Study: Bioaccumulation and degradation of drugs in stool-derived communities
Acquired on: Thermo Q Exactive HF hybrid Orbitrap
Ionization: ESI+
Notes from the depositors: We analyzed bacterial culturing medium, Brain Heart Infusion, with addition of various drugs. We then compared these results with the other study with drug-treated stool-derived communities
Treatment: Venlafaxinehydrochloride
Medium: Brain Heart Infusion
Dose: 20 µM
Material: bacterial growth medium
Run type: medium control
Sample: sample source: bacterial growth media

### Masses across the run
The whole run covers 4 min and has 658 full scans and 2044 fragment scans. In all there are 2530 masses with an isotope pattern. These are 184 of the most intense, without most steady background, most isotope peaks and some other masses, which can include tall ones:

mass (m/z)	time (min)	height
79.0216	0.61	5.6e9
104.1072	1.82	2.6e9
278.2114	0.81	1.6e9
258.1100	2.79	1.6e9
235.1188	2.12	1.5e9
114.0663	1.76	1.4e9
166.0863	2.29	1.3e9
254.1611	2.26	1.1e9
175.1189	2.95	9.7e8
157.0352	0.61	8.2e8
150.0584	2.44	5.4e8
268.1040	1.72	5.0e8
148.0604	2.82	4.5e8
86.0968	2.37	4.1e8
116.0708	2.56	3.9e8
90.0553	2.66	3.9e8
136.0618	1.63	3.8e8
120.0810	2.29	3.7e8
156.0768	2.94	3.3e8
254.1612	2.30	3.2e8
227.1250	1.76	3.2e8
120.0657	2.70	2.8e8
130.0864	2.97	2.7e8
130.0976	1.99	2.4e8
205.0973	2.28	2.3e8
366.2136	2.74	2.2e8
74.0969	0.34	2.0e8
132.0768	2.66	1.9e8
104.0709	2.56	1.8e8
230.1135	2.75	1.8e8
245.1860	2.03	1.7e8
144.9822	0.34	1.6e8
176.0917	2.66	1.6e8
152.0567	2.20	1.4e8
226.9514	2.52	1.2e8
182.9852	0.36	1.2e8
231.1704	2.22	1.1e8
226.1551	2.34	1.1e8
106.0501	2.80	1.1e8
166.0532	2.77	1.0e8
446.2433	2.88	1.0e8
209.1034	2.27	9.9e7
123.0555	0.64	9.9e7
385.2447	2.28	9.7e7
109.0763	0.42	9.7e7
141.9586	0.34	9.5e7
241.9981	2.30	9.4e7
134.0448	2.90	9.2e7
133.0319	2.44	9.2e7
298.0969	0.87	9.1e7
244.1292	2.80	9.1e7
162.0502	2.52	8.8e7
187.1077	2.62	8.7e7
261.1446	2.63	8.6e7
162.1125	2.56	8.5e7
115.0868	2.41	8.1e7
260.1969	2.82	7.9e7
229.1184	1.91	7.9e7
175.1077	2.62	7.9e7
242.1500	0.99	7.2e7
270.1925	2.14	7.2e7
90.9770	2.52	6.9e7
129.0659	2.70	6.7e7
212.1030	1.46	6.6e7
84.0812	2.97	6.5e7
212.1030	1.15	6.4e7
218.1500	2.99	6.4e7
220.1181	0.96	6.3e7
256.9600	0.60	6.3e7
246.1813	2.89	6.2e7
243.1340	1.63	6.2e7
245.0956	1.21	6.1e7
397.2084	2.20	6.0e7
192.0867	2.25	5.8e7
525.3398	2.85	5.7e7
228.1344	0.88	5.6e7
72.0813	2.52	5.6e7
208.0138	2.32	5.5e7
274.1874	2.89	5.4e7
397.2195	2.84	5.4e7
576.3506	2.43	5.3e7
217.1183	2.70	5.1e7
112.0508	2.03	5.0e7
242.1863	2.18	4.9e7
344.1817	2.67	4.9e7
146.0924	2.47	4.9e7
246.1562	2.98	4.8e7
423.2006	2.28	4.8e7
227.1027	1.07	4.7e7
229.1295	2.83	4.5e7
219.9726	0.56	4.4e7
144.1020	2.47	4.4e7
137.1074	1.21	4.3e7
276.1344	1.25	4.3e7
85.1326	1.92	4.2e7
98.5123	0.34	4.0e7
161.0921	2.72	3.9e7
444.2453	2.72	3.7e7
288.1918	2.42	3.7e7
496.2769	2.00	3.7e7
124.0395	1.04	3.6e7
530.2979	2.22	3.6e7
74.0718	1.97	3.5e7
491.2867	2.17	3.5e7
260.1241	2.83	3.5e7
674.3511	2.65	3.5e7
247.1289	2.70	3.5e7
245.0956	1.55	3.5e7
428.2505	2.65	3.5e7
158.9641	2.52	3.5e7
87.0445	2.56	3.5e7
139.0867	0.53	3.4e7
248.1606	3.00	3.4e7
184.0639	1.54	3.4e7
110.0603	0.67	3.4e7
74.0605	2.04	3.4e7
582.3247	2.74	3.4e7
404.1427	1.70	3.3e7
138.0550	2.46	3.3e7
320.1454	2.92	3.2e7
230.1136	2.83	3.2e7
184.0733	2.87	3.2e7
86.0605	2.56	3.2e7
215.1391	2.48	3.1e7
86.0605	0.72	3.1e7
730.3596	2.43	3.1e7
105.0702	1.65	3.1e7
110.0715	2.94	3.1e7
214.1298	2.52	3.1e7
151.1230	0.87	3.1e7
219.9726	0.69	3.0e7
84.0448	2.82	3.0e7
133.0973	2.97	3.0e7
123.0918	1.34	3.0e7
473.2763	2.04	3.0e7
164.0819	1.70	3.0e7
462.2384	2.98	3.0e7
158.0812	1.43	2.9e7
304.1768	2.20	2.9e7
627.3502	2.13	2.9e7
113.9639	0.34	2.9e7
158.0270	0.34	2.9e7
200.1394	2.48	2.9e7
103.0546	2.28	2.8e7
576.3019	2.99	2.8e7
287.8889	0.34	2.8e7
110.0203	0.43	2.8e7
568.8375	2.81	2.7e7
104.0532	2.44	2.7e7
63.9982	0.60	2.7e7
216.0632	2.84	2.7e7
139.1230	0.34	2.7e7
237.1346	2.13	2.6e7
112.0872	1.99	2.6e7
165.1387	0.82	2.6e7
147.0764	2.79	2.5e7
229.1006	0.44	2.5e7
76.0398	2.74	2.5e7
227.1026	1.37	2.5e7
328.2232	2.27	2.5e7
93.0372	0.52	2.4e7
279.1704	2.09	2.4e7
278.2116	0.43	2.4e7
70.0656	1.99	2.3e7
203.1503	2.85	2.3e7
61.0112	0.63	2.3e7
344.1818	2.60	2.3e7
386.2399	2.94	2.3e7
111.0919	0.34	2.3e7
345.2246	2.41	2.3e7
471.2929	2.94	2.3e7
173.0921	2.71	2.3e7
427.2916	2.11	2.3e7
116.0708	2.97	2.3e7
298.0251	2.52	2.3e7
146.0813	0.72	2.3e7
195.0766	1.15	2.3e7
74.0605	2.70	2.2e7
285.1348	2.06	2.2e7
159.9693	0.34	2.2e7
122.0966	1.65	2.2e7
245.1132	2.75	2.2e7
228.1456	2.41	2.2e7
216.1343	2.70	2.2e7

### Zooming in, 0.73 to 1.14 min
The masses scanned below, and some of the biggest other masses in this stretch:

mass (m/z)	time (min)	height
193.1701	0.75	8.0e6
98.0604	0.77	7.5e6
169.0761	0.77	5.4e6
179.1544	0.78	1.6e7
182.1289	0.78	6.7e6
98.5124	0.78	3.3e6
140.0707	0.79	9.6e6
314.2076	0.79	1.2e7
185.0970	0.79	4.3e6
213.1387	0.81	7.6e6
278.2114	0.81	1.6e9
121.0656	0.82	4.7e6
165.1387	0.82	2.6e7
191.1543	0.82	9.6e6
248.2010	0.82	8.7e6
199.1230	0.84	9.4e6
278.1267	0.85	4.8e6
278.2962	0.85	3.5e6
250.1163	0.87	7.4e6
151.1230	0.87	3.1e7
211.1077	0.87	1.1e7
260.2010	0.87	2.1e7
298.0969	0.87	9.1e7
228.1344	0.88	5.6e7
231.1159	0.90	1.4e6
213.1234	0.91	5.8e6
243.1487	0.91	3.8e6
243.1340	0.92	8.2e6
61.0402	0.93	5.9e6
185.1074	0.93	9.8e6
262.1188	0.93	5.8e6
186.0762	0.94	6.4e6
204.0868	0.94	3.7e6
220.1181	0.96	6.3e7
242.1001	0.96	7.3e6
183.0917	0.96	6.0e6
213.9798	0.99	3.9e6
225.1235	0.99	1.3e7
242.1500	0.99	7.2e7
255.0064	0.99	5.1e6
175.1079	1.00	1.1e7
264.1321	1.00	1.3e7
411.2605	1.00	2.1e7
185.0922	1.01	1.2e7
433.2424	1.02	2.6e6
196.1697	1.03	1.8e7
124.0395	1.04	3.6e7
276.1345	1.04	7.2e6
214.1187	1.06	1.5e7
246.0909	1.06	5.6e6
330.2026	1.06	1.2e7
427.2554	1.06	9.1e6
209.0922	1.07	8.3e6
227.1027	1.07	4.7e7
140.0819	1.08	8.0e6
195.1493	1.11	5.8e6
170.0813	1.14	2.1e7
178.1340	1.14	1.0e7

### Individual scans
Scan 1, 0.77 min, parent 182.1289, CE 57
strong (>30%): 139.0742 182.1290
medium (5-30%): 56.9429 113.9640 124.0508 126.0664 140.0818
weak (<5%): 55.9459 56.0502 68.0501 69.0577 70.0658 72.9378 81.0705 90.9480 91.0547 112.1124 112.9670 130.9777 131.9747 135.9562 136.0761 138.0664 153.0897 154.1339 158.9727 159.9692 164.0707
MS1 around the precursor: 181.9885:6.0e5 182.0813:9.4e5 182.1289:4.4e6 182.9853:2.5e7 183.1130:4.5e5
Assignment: Ion C9H16N3O+, likely [M+H]+ of C9H15N3O; structure open. (p = 0.86).
Peaks: 182.1290 precursor; 153.0897 C7H11N3O+•; 140.0818 C6H10N3O+ (C3H6 lost); 139.0742 C6H9N3O+•; 138.0664 C6H8N3O+ (C3H8 lost); 136.0761 C8H10NO+ (CH6N2 lost); 126.0664 C5H8N3O+ (C4H8 lost); 124.0508 C5H6N3O+ (C4H10 lost); 112.1124 C7H14N+ (C2H2N2O lost); 91.0547 C7H7+ (C2H9N3O lost); 81.0705 C6H9+; 70.0658 C4H8N+; 68.0501 C4H6N+; 56.0502 C3H6N+

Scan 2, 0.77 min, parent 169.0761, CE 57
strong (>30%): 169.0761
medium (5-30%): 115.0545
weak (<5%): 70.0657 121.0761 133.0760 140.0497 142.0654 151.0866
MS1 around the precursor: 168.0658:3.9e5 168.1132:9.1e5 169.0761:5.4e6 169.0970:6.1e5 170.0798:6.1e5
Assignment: [M+H]+ of C11H8N2; a weak lead is Norharman, c1ccc2c(c1)[nH]c1cnccc12 or something close to it. (p = 0.54).
Peaks: 169.0761 precursor; 142.0654 C10H8N+ (HCN lost); 115.0545 C9H7+ (C2H2N2 lost)
Structure candidates for C11H8N2 [M+H]+, most likely first: Norharman, c1ccc2c(c1)[nH]c1cnccc12 38%; 5-Carboline, c1ccc2c(c1)[nH]c1ccncc12 4%; something else 58%

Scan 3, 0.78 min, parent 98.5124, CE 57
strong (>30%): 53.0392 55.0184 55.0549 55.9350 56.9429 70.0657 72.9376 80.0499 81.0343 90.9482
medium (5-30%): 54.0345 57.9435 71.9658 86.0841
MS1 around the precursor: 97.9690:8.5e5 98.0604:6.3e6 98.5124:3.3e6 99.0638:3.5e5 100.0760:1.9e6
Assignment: Unassigned. The spectrum may be mixed.

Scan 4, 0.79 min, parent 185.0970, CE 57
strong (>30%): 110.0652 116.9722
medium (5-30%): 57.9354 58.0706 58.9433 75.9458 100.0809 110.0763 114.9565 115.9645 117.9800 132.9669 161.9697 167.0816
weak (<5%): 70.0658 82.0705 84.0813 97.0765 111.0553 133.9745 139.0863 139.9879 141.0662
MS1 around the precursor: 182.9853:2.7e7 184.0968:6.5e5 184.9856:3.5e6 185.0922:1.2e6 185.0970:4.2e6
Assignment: Losses from the precursor: C2H5NO2 to 110.0652. The spectrum may be mixed.

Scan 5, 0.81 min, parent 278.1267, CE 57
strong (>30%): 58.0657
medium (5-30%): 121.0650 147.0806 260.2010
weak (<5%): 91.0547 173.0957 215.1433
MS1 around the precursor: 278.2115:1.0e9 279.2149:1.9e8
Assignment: By mass alone: 147.0806 C10H11O+, 121.0650 C8H9O+, 58.0657 C3H8N+. The spectrum may be mixed.

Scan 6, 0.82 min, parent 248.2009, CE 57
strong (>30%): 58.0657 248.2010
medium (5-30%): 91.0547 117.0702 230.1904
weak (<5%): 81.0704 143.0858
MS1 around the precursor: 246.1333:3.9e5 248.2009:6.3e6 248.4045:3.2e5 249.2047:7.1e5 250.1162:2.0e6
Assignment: Ion C16H26NO+, likely [M+H]+ of C16H25NO; structure open. (p = 0.99).
Peaks: 248.2010 precursor; 230.1904 C16H24N+ (H2O lost); 117.0702 C9H9+; 91.0547 C7H7+; 58.0657 C3H8N+
Structure candidates for C16H25NO [M+H]+, most likely first: 1-[2-(dimethylamino)-1-phenylethyl]cyclohexan-1-ol, CN(C)CC(c1ccccc1)C1(O)CCCCC1 46%; something else 54%

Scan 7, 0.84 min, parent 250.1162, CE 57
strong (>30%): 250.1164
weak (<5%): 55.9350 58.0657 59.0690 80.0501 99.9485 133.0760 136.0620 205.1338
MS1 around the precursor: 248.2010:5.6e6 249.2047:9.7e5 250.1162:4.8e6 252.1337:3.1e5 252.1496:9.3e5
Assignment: Ion C10H17N3NaO3+, likely [M+Na]+ of C10H17N3O3; structure open. Another ion of the same compound would help confirm this. (p = 0.84).
Peaks: 250.1164 precursor; 133.0760 C8H9N2+; 80.0501 C5H6N+; 58.0657 C3H8N+

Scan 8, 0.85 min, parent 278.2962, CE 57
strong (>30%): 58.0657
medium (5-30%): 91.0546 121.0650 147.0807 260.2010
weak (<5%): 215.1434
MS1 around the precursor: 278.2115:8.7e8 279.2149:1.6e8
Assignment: By mass alone: 58.0657 C3H8N+. The spectrum may be mixed.

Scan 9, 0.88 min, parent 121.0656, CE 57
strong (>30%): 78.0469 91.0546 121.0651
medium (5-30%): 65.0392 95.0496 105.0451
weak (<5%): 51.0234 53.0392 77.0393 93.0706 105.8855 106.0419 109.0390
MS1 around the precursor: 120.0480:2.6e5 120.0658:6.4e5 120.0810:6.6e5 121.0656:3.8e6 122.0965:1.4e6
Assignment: Losses from the precursor: CH2O to 91.0546. By mass alone: 105.0451 C6H5N2+, 95.0496 C6H7O+, 91.0546 C7H7+, 77.0393 C6H5+, 65.0392 C5H5+, 51.0234 C4H3+.

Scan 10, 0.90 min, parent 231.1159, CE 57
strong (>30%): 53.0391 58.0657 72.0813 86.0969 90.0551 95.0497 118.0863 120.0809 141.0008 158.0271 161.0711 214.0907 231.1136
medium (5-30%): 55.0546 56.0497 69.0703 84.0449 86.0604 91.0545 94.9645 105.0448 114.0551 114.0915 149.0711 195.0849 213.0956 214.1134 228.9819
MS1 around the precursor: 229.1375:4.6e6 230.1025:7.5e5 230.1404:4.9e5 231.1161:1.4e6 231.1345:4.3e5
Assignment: Best ion formula, uncertain: C10H19N2O2S+. This scan alone may not settle the call. (p = 0.82).
Peaks: 214.0907 C10H16NO2S+ (NH3 lost); 158.0271 C6H8NO2S+ (C4H11N lost); 149.0711 C8H9N2O+; 120.0809 C8H10N+; 118.0863 C5H12NO2+; 114.0915 C6H12NO+; 114.0551 C5H8NO2+; 105.0448 C6H5N2+; 95.0497 C6H7O+; 91.0545 C7H7+; 90.0551 C3H8NO2+; 86.0969 C5H12N+; 86.0604 C4H8NO+; 84.0449 C4H6NO+; 72.0813 C4H10N+; 69.0703 C5H9+; 58.0657 C3H8N+; 56.0497 C3H6N+; 55.0546 C4H7+; 53.0391 C4H5+

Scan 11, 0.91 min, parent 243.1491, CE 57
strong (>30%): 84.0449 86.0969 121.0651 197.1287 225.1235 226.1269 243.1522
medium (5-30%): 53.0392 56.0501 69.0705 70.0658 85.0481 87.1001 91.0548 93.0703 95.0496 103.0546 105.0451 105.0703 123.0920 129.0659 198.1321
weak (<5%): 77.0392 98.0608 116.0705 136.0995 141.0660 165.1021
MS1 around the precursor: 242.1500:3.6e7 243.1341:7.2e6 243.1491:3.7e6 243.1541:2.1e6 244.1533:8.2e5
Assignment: Best ion formula, uncertain: C15H19N2O+. This spectrum alone may not be enough to confirm it. (p = 0.75) The spectrum may be mixed.
Peaks: 243.1522 precursor; 165.1021 C9H13N2O+ (C6H6 lost); 123.0920 C7H11N2+; 121.0651 C8H9O+; 105.0703 C8H9+; 105.0451 C6H5N2+; 103.0546 C8H7+; 98.0608 C5H8NO+; 95.0496 C6H7O+; 93.0703 C7H9+; 91.0548 C7H7+; 86.0969 C5H12N+; 84.0449 C4H6NO+; 70.0658 C4H8N+; 69.0705 C5H9+; 56.0501 C3H6N+; 53.0392 C4H5+

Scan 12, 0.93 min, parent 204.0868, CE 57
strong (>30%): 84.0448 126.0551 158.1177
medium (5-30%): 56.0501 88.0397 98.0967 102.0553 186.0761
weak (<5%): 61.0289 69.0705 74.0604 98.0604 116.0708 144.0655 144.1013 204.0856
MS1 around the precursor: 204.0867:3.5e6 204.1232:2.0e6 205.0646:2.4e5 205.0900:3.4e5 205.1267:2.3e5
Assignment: Ion formula C8H14NO5+; adduct and structure open. (p = 1.00).
Peaks: 204.0856 precursor; 186.0761 C8H12NO4+ (H2O lost); 126.0551 C6H8NO2+ (C2H6O3 lost); 102.0553 C4H8NO2+; 98.0967 C6H12N+; 88.0397 C3H6NO2+; 84.0448 C4H6NO+; 56.0501 C3H6N+
Structure candidates, most likely first: N-acetylglucosamine, CC(=O)NC1C(O)OC(CO)C(O)C1O as [M+H-H2O]+ 21%; CC1=NC2C(O1)OC(CO)C(O)C2O as [M+H]+ 7%; CC(=O)NC1C2OCC(O2)C(O)C1O as [M+H]+ 6%; 2-Acetamidoglucal, CC(=O)NC1=COC(CO)C(O)C1O as [M+H]+ 3%; something else 63%

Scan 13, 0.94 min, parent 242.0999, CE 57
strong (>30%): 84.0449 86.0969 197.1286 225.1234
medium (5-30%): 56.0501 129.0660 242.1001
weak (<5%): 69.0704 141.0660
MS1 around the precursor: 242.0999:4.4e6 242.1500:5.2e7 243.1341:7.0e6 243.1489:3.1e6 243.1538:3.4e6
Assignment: Ion formula C9H17NNaO5+; adduct and structure open. Another ion of the same compound would help confirm this. Some main peaks are unassigned, so the spectrum may be mixed. The spectrum may be mixed.

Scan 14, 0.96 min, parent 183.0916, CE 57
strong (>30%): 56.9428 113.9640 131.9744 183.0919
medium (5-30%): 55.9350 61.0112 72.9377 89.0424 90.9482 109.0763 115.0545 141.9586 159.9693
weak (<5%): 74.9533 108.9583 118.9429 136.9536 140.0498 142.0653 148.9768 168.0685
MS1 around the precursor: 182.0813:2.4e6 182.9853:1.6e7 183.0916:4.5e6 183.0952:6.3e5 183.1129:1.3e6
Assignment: Best ion formula, uncertain: C12H11N2+. Some main peaks are unassigned, so the spectrum may be mixed. The spectrum may be mixed.

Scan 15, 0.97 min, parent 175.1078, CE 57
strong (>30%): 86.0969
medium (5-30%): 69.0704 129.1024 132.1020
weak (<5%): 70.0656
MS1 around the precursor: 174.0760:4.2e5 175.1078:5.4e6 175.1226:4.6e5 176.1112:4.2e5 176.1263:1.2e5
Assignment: [M+H]+ of C7H14N2O3; a weak lead is 2-(carbamoylamino)-3-methylpentanoic acid, CCC(C)C(NC(N)=O)C(=O)O or something close to it. (p = 0.51). Class: Carboxylic acids and derivatives.
Peaks: 132.1020 C6H14NO2+ (HNCO lost); 129.1024 C6H13N2O+ (CH2O2 lost); 86.0969 C5H12N+ (C2H3NO3 lost); 69.0704 C5H9+
Structure candidates for C7H14N2O3 [M+H]+, most likely first: 2-(carbamoylamino)-3-methylpentanoic acid, CCC(C)C(NC(N)=O)C(=O)O 40%; CC(C)CC(NC(N)=O)C(=O)O 4%; something else 56%

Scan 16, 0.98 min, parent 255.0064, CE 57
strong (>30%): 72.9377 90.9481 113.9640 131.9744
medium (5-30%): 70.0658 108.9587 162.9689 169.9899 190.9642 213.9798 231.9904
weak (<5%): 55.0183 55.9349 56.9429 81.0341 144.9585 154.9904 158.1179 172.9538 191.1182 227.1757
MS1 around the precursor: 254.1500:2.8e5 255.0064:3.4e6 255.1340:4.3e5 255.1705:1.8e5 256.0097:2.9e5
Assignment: Reads as inorganic or metal-containing ion. (p = 0.80)

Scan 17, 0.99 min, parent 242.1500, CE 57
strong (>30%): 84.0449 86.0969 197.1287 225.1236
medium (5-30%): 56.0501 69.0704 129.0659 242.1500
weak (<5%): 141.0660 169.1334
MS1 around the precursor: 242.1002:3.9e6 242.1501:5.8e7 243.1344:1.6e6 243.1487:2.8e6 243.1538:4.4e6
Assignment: [M+H]+ of C11H19N3O3; a weak lead is CC(C)CC1NC(=O)C(CCC(N)=O)NC1=O or something close to it. (p = 0.64). Class: Carboxylic acids and derivatives.
Peaks: 242.1500 precursor; 225.1236 C11H17N2O3+ (NH3 lost); 197.1287 C10H17N2O2+ (CH3NO lost); 129.0659 C5H9N2O2+; 86.0969 C5H12N+; 84.0449 C4H6NO+; 69.0704 C5H9+; 56.0501 C3H6N+

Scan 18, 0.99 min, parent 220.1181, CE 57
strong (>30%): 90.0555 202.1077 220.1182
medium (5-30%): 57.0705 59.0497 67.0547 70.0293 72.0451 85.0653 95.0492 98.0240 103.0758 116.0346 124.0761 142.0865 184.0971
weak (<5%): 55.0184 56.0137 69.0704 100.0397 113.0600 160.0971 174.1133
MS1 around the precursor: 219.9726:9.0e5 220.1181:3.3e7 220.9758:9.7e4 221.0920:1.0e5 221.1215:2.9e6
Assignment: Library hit: pantothenic acid; C9H17NO5; [M+H]+; CC(C)(CO)C(O)C(=O)NCCC(=O)O. A positional isomer or stereoisomer could give the same spectrum.
Peaks: 220.1182 precursor; 202.1077 C9H16NO4+ (H2O lost); 184.0971 C9H14NO3+ (2 H2O lost); 174.1133 C8H16NO3+ (CH2O2 lost); 160.0971 C7H14NO3+ (*CNC(=O)C(O)C(C)(C)CO); 142.0865 C7H12NO2+ (C2H6O3 lost); 124.0761 C7H10NO+; 116.0346 C4H6NO3+ (*C(=O)NCCC(=O)O); 113.0600 C6H9O2+; 103.0758 C5H11O2+ (*C(O)C(C)(C)CO); 100.0397 C4H6NO2+; 98.0240 C4H4NO2+; 95.0492 C6H7O+; 90.0555 C3H8NO2+; 85.0653 C5H9O+; 72.0451 C3H6NO+; 70.0293 C3H4NO+; 69.0704 C5H9+; 67.0547 C5H7+; 59.0497 C3H7O+; 57.0705 C4H9+; 55.0184 C3H3O+

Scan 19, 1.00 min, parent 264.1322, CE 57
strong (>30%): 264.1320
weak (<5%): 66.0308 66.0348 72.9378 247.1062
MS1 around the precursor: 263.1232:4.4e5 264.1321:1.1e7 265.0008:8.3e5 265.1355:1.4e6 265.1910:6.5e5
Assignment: Comes out with scan 17, and together they fit one molecule, C11H19N3O3, as [M+H]+ there and [M+Na]+ here. [M+Na]+ of C11H19N3O3; a weak lead is CC(C)CC1NC(=O)C(CCC(N)=O)NC1=O or something close to it. (p = 0.59). Class: Carboxylic acids and derivatives. Another ion of the same compound would help confirm this.
Peaks: 264.1320 precursor; 247.1062 C11H16N2NaO3+ (NH3 lost); 66.0348 C4H4N+; 66.0308 C2H5NNa+

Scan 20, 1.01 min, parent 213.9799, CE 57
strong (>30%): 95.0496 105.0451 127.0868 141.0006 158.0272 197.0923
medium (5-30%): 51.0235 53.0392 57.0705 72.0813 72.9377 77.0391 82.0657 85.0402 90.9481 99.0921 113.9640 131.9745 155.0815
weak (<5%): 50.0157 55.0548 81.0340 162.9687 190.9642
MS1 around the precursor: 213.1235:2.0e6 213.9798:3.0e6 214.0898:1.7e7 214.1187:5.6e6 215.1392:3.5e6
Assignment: By mass alone: 51.0235 C4H3+. The spectrum may be mixed.

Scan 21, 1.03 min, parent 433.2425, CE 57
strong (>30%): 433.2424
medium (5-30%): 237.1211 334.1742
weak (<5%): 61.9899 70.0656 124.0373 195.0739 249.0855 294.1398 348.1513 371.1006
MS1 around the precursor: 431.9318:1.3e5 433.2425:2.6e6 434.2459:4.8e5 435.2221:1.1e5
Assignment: Ion C20H34N4NaO5+, likely [M+Na]+ of C20H34N4O5; structure open. (p = 0.87).
Peaks: 433.2424 precursor; 334.1742 C15H25N3NaO4+ (C5H9NO lost); 249.0855 C10H14N2NaO4+; 237.1211 C10H18N2NaO3+; 124.0373 C4H7NNaO2+; 70.0656 C4H8N+

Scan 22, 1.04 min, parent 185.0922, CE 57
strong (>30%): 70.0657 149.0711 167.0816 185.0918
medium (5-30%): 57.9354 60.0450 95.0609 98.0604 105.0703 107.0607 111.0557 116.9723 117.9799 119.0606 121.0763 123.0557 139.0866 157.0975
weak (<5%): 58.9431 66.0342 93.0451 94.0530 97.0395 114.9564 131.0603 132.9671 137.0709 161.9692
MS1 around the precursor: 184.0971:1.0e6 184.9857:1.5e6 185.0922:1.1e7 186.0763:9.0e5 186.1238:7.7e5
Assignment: [M+H]+ of C8H12N2O3; a weak lead is O=C1NC(CO)C(=O)N2CCCC12 or something close to it. (p = 0.58).
Peaks: 185.0918 precursor; 167.0816 C8H11N2O2+ (H2O lost); 157.0975 C7H13N2O2+ (CO lost); 149.0711 C8H9N2O+ (2 H2O lost); 139.0866 C7H11N2O+ (CH2O2 lost); 137.0709 C7H9N2O+ (CH4O2 lost); 131.0603 C8H7N2+ (3 H2O lost); 123.0557 C6H7N2O+ (C2H6O2 lost); 121.0763 C7H9N2+ (CH2O2 + H2O lost); 119.0606 C7H7N2+; 111.0557 C5H7N2O+ (C3H6O2 lost); 107.0607 C6H7N2+ (C2H6O3 lost); 98.0604 C5H8NO+ (C3H5NO2 lost); 95.0609 C5H7N2+ (C3H6O3 lost); 70.0657 C4H8N+; 60.0450 C2H6NO+

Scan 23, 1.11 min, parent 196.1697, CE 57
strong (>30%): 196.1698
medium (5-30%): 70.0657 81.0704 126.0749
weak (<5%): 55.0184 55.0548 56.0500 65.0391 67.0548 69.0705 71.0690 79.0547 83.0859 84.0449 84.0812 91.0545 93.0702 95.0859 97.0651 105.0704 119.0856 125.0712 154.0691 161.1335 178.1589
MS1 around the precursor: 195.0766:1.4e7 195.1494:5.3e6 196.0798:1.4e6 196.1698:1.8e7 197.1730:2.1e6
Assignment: Ion formula C12H22NO+; adduct and structure open. (p = 1.00).
Peaks: 196.1698 precursor; 178.1589 C12H20N+ (H2O lost); 161.1335 C12H17+ (H2O + NH3 lost); 119.0856 C9H11+; 105.0704 C8H9+; 97.0651 C6H9O+ (C6H13N lost); 95.0859 C7H11+; 93.0702 C7H9+; 91.0545 C7H7+; 84.0812 C5H10N+; 84.0449 C4H6NO+; 83.0859 C6H11+; 81.0704 C6H9+; 79.0547 C6H7+; 70.0657 C4H8N+; 69.0705 C5H9+; 67.0548 C5H7+; 65.0391 C5H5+; 56.0500 C3H6N+; 55.0548 C4H7+; 55.0184 C3H3O+

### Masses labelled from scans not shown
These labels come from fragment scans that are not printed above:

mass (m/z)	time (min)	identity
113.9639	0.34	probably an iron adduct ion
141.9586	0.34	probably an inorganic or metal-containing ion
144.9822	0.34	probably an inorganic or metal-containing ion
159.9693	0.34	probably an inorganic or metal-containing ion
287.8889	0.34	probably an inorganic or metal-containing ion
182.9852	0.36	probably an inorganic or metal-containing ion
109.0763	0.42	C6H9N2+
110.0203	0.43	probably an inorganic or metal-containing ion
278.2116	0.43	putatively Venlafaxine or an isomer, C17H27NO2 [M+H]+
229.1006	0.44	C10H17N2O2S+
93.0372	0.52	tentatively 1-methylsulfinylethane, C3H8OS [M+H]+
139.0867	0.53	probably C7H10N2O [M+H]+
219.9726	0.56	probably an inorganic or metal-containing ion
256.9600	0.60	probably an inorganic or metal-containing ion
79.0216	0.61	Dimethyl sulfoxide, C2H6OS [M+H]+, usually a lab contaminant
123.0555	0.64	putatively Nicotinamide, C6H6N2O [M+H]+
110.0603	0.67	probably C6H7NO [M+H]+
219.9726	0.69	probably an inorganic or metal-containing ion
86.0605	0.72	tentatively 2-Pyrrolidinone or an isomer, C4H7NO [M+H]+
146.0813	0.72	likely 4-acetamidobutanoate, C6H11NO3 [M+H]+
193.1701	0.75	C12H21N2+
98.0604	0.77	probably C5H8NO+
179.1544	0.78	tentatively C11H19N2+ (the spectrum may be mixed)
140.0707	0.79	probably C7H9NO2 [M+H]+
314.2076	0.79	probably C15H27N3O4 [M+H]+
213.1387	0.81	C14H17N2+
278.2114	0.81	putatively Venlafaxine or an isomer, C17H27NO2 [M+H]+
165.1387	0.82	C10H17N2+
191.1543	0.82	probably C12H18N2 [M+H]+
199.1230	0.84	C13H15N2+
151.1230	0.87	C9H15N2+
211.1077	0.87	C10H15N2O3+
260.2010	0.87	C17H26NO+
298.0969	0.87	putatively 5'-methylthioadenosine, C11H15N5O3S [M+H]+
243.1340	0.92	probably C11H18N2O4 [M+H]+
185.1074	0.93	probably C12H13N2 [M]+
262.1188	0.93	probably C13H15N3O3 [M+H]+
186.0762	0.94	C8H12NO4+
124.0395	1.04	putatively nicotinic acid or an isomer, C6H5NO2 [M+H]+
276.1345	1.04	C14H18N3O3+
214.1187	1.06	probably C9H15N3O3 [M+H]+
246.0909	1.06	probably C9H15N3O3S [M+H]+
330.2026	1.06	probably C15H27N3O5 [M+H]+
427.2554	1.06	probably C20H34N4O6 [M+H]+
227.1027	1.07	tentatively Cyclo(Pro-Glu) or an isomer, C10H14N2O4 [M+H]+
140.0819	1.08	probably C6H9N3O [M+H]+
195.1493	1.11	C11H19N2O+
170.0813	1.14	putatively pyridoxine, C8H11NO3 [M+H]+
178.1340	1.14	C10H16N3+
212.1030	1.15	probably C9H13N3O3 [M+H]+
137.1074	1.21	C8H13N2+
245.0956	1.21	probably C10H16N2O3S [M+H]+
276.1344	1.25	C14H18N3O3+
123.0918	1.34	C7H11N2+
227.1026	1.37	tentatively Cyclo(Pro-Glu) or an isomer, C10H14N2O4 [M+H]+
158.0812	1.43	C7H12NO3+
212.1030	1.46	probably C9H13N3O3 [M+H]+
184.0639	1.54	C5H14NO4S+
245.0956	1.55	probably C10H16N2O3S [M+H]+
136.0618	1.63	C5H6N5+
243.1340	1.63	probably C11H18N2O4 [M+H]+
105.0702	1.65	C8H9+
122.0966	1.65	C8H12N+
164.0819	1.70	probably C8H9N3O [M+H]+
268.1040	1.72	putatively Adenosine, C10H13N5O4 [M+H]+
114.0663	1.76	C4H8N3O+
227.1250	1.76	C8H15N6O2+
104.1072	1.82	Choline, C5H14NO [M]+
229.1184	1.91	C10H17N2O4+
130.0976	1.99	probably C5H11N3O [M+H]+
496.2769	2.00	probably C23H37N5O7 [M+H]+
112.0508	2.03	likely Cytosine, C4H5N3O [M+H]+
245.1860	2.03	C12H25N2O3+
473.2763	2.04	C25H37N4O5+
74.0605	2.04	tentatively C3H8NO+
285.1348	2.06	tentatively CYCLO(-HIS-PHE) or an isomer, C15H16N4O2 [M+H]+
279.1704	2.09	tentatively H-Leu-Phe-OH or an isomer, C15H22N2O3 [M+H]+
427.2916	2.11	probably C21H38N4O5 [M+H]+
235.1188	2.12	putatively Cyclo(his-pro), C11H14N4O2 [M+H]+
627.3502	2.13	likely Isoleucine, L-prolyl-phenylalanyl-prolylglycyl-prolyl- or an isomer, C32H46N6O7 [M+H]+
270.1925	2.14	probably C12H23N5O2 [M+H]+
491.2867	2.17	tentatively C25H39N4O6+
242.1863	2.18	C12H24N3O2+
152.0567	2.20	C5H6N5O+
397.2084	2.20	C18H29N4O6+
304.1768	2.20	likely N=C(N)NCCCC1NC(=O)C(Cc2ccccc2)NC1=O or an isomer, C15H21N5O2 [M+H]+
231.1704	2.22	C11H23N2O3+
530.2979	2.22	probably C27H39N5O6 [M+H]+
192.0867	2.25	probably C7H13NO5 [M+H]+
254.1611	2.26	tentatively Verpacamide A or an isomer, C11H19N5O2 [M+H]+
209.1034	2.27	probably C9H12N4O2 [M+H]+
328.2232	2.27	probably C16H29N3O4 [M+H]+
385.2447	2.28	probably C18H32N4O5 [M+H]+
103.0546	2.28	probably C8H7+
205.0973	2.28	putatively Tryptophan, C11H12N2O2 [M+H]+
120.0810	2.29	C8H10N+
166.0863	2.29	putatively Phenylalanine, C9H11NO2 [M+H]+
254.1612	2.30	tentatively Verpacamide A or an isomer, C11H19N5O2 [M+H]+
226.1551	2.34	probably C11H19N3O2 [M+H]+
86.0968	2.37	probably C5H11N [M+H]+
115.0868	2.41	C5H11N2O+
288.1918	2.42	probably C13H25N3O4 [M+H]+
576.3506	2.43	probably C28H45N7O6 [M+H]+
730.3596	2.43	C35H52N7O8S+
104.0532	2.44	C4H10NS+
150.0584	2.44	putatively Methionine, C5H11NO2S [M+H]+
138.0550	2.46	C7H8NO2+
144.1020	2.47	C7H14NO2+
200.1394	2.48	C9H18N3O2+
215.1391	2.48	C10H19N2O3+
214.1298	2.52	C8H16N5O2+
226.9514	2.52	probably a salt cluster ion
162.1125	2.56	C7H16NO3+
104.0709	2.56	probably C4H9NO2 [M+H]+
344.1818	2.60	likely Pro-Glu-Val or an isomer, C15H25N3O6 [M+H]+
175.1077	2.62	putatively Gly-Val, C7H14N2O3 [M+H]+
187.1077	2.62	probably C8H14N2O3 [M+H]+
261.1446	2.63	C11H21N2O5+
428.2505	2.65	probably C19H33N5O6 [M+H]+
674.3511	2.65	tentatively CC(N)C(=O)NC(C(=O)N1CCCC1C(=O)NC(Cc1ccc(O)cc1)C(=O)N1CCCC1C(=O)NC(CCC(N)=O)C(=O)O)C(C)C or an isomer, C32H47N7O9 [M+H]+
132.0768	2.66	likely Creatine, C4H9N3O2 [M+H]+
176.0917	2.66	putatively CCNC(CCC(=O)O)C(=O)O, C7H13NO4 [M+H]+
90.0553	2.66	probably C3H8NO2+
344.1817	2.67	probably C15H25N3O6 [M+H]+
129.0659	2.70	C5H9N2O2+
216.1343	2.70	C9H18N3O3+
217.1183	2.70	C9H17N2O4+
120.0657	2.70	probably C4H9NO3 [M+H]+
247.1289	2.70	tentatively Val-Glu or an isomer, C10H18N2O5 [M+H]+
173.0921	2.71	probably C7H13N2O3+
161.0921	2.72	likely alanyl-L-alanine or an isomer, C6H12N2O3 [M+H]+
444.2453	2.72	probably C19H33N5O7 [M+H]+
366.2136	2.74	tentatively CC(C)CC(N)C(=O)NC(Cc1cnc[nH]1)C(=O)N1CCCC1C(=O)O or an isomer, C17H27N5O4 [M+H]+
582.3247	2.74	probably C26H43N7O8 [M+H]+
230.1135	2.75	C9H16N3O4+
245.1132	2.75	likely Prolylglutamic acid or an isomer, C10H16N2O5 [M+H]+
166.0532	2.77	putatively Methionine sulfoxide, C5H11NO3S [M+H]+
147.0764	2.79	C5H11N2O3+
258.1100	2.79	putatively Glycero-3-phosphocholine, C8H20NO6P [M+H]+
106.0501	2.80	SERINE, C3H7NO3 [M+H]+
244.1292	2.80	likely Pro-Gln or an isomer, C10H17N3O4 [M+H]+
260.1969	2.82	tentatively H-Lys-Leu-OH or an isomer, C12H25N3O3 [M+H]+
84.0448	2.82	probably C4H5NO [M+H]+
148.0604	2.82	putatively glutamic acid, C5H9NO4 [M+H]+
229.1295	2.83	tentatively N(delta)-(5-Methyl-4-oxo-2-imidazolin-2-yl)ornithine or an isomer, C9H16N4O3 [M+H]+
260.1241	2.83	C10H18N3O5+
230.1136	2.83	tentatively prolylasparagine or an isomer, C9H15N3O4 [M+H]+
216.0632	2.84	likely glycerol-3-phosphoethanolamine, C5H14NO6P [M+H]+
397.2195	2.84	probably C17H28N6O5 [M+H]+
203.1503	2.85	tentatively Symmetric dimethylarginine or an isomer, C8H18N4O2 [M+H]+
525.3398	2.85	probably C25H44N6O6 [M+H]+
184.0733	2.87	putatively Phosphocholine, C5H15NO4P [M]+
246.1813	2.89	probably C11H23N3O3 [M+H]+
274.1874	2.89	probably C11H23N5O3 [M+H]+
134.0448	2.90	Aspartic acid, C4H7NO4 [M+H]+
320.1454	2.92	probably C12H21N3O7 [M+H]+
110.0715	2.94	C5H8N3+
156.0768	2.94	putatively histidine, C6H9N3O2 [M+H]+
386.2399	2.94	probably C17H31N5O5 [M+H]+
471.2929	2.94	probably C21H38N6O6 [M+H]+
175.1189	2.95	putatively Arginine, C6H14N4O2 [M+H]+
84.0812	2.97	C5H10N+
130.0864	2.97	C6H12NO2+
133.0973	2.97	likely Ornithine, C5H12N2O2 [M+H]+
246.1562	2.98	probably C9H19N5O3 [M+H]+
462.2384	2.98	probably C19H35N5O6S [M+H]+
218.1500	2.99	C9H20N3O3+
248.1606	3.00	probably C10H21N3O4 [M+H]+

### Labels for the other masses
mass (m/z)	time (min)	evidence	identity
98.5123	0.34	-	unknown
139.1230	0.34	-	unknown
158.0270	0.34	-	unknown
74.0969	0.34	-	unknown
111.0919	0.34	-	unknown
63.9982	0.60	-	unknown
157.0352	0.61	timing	probably [2M+H]+ of the molecule that gives 79.0216 (Dimethyl sulfoxide), usually a lab contaminant
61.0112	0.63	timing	probably [M+H-H2O]+ of the molecule that gives 79.0216 (Dimethyl sulfoxide), usually a lab contaminant
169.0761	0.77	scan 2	tentatively Norharman or an isomer, C11H8N2 [M+H]+
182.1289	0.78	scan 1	probably C9H15N3O [M+H]+
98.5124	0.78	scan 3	unknown
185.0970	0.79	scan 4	unknown
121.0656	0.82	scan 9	unknown
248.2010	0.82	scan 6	probably C16H25NO [M+H]+
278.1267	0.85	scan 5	unknown
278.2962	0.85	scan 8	unknown
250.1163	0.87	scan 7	probably C10H17N3O3 [M+Na]+
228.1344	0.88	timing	probably [M+H]+ of the molecule that gives 250.1163 (C10H17N3O3)
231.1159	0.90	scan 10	tentatively C10H19N2O2S+
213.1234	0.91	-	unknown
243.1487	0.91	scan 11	tentatively C15H19N2O+ (the spectrum may be mixed)
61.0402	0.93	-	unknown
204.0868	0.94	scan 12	C8H14NO5+
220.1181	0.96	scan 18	putatively pantothenic acid, C9H17NO5 [M+H]+
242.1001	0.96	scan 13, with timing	probably [M+Na]+ of the molecule that gives 220.1181 (putatively pantothenic acid)
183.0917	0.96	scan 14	tentatively C12H11N2+ (the spectrum may be mixed)
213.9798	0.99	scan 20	unknown
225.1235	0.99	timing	probably [M+H-NH3]+ of the molecule that gives 242.1500 (tentatively CC(C)CC1NC(=O)C(CCC(N)=O)NC1=O or an isomer)
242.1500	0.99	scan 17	tentatively CC(C)CC1NC(=O)C(CCC(N)=O)NC1=O or an isomer, C11H19N3O3 [M+H]+
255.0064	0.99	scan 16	probably an inorganic or metal-containing ion
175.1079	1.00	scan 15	tentatively 2-(carbamoylamino)-3-methylpentanoic acid or an isomer, C7H14N2O3 [M+H]+
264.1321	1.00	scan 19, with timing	probably [M+Na]+ of the molecule that gives 242.1500 (tentatively CC(C)CC1NC(=O)C(CCC(N)=O)NC1=O or an isomer)
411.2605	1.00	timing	probably [M+H]+ of the molecule that gives 433.2424 (C20H34N4O5)
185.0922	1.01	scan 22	tentatively O=C1NC(CO)C(=O)N2CCCC12 or an isomer, C8H12N2O3 [M+H]+
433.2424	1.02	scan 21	probably C20H34N4O5 [M+Na]+
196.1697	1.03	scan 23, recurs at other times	C12H22NO+ (perhaps background, or a peak's tail)
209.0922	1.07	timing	probably [M+H-H2O]+ of the molecule that gives 227.1027 (tentatively Cyclo(Pro-Glu) or an isomer)
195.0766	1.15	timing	probably [M+H-NH3]+ of the molecule that gives 212.1030 (C9H13N3O3)
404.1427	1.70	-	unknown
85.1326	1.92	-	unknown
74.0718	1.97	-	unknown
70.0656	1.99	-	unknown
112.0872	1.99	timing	probably [M+H-H2O]+ of the molecule that gives 130.0976 (C5H11N3O)
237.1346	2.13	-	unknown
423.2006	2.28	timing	probably [M+K]+ of the molecule that gives 385.2447 (C18H32N4O5)
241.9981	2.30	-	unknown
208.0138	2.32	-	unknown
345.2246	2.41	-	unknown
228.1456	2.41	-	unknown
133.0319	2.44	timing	probably [M+H-NH3]+ of the molecule that gives 150.0584 (putatively Methionine)
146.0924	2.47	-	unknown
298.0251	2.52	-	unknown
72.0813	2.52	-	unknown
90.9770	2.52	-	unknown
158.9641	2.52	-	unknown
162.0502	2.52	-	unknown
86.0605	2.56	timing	probably [M+H-H2O]+ of the molecule that gives 104.0709 (C4H9NO2)
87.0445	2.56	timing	probably [M+H-NH3]+ of the molecule that gives 104.0709 (C4H9NO2)
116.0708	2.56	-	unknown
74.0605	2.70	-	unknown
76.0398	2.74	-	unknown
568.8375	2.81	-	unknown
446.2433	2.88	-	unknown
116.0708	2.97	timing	probably [M+H-NH3]+ of the molecule that gives 133.0973 (likely Ornithine)
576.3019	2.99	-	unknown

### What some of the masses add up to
- At 0.61 min, 3 masses probably come from one molecule, Dimethyl sulfoxide (C2H6OS), usually a lab contaminant: 79.0216 [M+H]+, 61.0112 [M+H-H2O]+ and 157.0352 [2M+H]+.
- At 0.87 min, 2 masses probably come from one molecule, C10H17N3O3: 250.1163 [M+Na]+ and 228.1344 [M+H]+.
- At 0.96 min, 2 masses probably come from one molecule, putatively pantothenic acid (C9H17NO5): 220.1181 [M+H]+ and 242.1001 [M+Na]+.
- At 0.99 min, 3 masses probably come from one molecule, tentatively CC(C)CC1NC(=O)C(CCC(N)=O)NC1=O or an isomer (C11H19N3O3): 242.1500 [M+H]+, 264.1321 [M+Na]+ and 225.1235 [M+H-NH3]+.
- At 1.02 min, 2 masses probably come from one molecule, C20H34N4O5: 433.2424 [M+Na]+ and 411.2605 [M+H]+.
- At 1.07 min, 2 masses probably come from one molecule, tentatively Cyclo(Pro-Glu) or an isomer (C10H14N2O4): 227.1027 [M+H]+ and 209.0922 [M+H-H2O]+.
- At 1.15 min, 2 masses probably come from one molecule, C9H13N3O3: 212.1030 [M+H]+ and 195.0766 [M+H-NH3]+.
- At 1.99 min, 2 masses probably come from one molecule, C5H11N3O: 130.0976 [M+H]+ and 112.0872 [M+H-H2O]+.
- At 2.28 min, 2 masses probably come from one molecule, C18H32N4O5: 385.2447 [M+H]+ and 423.2006 [M+K]+.
- At 2.44 min, 2 masses probably come from one molecule, putatively Methionine (C5H11NO2S): 150.0584 [M+H]+ and 133.0319 [M+H-NH3]+.
- At 2.56 min, 3 masses probably come from one molecule, C4H9NO2: 104.0709 [M+H]+, 86.0605 [M+H-H2O]+ and 87.0445 [M+H-NH3]+.
- At 2.97 min, 2 masses probably come from one molecule, likely Ornithine (C5H12N2O2): 133.0973 [M+H]+ and 116.0708 [M+H-NH3]+.